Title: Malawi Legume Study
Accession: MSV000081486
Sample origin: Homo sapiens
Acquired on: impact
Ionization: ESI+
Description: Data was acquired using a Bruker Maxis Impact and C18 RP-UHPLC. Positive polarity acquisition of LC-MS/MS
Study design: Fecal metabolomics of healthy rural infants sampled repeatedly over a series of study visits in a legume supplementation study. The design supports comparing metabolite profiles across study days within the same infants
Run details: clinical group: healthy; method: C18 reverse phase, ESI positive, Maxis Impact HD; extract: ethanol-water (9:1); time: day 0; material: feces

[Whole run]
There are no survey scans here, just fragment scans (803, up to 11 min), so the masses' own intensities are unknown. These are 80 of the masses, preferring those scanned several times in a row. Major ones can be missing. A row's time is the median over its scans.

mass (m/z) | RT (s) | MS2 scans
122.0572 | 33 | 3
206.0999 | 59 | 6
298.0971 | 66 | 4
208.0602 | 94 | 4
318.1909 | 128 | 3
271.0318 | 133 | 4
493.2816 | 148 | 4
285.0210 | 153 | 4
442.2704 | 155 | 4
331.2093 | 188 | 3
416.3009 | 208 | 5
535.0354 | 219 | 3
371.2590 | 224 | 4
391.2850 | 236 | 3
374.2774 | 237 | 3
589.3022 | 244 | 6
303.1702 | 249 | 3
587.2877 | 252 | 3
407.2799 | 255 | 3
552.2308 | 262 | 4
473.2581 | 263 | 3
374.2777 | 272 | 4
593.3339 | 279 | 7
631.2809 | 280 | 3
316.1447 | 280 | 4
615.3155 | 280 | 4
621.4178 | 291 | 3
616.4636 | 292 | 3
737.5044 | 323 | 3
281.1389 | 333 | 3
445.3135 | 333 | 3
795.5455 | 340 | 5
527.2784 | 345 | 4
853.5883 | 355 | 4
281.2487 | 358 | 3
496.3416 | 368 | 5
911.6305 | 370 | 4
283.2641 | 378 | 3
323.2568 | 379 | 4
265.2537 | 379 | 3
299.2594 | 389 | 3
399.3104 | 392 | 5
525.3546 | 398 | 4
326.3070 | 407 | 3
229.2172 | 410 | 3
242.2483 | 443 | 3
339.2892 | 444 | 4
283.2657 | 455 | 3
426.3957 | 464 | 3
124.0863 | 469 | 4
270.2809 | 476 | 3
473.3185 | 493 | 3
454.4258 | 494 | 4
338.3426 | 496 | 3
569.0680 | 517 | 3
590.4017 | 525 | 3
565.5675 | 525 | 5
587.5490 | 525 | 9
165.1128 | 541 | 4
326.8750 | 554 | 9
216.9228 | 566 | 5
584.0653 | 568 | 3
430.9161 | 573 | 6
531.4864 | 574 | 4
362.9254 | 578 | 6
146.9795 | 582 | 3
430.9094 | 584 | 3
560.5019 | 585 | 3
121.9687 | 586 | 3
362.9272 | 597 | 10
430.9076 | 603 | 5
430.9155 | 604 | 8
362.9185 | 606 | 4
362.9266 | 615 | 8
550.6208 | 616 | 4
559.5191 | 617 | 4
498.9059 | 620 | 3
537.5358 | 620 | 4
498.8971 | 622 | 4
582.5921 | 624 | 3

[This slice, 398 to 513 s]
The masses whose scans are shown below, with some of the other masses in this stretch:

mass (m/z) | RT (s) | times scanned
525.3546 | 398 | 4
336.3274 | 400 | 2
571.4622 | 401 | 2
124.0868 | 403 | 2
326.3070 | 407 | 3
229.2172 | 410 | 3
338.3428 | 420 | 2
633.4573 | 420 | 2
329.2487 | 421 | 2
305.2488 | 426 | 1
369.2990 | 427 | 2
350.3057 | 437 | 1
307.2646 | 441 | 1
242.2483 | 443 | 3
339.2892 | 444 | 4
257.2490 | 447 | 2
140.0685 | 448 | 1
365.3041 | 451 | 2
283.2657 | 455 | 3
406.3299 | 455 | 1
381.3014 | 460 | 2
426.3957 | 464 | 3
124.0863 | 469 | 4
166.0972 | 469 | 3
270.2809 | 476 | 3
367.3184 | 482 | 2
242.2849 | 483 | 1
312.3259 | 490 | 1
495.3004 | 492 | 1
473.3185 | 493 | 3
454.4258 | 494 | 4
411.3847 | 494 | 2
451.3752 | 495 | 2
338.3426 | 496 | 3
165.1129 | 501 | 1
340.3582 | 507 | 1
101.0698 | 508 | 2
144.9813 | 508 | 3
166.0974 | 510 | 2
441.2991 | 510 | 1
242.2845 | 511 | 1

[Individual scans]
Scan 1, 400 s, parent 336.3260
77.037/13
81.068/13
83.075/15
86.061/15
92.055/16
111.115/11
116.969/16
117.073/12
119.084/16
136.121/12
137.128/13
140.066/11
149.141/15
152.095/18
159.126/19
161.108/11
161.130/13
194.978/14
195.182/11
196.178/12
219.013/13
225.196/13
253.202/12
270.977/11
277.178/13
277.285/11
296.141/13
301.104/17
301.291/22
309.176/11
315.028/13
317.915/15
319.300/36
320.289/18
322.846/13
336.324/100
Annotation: Best ion formula, uncertain: C22H42NO+. Much of the strong signal is not assigned to this ion.

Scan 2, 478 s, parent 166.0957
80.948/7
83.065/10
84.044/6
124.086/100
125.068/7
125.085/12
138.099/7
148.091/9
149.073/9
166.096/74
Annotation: Losses from the precursor: C2H2O to 124.086. By mass alone: 84.044 C4H6NO+. Tentative formulas, best first: C6H13N3NaO+ 0.10. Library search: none.

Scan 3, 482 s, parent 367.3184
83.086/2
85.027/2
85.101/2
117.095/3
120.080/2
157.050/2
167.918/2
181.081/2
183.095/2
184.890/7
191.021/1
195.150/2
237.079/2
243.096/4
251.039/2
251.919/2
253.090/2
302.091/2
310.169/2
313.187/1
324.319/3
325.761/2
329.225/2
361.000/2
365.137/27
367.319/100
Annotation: Best ion formula, uncertain: C23H43O3+. A better scan would help confirm this.

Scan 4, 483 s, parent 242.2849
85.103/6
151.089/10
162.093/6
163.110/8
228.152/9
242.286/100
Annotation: Composition C16H36N+; not identified further.

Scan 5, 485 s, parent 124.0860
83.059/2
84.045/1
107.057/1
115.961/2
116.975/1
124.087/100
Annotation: Best ion formula, uncertain: C6H10N3+. A better scan would help confirm this.

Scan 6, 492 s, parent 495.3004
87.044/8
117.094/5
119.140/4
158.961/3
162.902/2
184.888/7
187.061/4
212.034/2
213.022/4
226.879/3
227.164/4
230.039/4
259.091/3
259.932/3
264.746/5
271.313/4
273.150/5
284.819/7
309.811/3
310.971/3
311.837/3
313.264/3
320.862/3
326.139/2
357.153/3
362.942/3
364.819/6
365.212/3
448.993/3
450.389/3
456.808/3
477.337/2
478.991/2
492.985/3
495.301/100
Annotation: Composition C29H45NaO3P+; not identified further. This ion alone may not settle the call.

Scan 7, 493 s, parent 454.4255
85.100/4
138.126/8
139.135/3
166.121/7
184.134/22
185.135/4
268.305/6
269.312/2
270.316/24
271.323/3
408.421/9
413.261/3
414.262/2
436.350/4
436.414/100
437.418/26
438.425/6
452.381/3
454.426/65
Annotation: Tentatively 10-(octadecylamino)-10-oxodecanoic acid, CCCCCCCCCCCCCCCCCCNC(=O)CCCCCCCCC(=O)O or a related isomer (C28H55NO3, [M+H]+).
Peak assignments:
  85.100 = C6H13+
  166.121 = C10H16NO+
  184.134 = C10H18NO2+
  270.316 = C18H40N+
  408.421 = C27H54NO+ (CH2O2 lost)
  436.414 = C28H54NO2+ (H2O lost)
  454.426 = precursor

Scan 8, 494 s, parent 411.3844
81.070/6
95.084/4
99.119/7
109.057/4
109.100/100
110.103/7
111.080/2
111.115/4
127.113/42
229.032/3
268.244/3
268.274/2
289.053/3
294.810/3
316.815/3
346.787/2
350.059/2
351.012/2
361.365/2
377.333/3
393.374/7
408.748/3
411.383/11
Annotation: Best ion formula, uncertain: C26H51O3+. A better scan would help confirm this.

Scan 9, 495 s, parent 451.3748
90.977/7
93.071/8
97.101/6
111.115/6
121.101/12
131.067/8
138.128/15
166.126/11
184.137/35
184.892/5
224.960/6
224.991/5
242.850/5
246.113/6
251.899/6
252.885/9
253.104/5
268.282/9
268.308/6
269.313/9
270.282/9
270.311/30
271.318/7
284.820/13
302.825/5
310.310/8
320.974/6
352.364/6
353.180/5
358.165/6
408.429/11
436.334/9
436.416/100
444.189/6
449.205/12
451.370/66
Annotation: By mass alone: 138.128 C9H16N+, 121.101 C9H13+, 97.101 C7H13+, 93.071 C7H9+. Formula: undetermined. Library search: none.

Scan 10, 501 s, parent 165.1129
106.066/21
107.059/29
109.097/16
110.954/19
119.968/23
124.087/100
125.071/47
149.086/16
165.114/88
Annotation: Best ion formula, uncertain: C8H13N4+. A better scan would help confirm this.
Peak assignments:
  106.066 = C7H8N+ (CH5N3 lost)
  107.059 = C6H7N2+ (C2H6N2 lost)
  124.087 = C6H10N3+ (C2H3N lost)
  165.114 = precursor

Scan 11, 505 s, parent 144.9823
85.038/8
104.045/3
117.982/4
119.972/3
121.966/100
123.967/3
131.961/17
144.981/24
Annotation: Likely inorganic or metal-containing ion.

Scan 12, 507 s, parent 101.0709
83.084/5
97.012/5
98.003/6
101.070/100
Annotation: Best ion formula, uncertain: C4H9N2O+. A better scan would help confirm this.

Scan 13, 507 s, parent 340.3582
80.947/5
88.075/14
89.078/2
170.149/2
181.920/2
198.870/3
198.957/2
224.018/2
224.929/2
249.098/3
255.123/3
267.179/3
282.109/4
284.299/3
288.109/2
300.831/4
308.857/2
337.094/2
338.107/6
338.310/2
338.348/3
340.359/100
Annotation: Best ion formula, uncertain: C22H46NO+. A better scan would help confirm this.

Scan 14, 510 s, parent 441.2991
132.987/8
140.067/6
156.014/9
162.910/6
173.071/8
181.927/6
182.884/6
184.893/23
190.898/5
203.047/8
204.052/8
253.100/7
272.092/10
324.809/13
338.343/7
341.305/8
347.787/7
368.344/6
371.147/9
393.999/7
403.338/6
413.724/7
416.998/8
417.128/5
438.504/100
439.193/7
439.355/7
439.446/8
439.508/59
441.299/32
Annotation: Best ion formula, uncertain: C26H42NaO4+. This ion alone may not settle the call. Much of the strong signal is not assigned to this ion.

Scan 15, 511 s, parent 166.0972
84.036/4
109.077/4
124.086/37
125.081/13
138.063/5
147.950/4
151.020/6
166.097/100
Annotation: Best ion formula, uncertain: C8H12N3O+. A better scan would help confirm this.
Peak assignments:
  124.086 = C6H10N3+ (C2H2O lost)
  166.097 = precursor

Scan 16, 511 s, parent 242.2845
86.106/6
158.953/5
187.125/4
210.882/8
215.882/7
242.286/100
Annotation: Composition C16H36N+; not identified further.

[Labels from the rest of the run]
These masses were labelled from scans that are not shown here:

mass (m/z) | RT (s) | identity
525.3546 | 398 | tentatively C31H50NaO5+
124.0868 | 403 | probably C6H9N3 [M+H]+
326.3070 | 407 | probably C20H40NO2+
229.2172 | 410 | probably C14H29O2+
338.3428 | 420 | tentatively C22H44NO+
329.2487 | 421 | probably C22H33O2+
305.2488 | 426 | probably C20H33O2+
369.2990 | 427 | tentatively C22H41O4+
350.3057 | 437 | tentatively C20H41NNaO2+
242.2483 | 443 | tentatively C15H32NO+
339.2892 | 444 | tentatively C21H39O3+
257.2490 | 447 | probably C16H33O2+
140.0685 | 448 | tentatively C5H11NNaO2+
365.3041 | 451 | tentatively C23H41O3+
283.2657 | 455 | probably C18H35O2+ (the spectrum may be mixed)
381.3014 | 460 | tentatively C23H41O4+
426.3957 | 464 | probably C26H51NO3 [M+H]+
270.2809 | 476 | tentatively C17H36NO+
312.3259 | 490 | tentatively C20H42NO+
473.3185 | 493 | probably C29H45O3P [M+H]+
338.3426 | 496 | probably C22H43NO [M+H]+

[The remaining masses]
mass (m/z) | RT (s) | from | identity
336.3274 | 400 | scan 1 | tentatively C22H42NO+ (the spectrum may be mixed)
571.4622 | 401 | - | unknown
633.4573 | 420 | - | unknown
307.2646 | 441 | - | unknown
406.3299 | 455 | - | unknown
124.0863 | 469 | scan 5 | tentatively C6H10N3+
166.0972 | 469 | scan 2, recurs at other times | unknown (perhaps background, or a peak's tail)
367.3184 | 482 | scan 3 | tentatively C23H43O3+
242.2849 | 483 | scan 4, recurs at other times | probably C16H36N+ (perhaps background, or a peak's tail)
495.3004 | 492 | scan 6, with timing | probably [M+Na]+ of the molecule that gives 473.3185 (C29H45O3P)
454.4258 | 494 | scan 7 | tentatively 10-(octadecylamino)-10-oxodecanoic acid or an isomer, C28H55NO3 [M+H]+, usually a lab contaminant
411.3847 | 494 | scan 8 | tentatively C26H51O3+
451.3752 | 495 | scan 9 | unknown
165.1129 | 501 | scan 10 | tentatively C8H13N4+
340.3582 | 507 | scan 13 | tentatively C22H46NO+
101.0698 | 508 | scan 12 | tentatively C4H9N2O+
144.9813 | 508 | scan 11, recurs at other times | probably an inorganic or metal-containing ion (perhaps background, or a peak's tail)
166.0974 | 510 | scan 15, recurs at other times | tentatively C8H12N3O+ (perhaps background, or a peak's tail)
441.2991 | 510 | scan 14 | tentatively C26H42NaO4+ (the spectrum may be mixed)
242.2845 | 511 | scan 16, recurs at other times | probably C16H36N+ (perhaps background, or a peak's tail)

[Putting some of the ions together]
- At 493 s, 2 masses probably come from one molecule, C29H45O3P: 473.3185 [M+H]+ and 495.3004 [M+Na]+.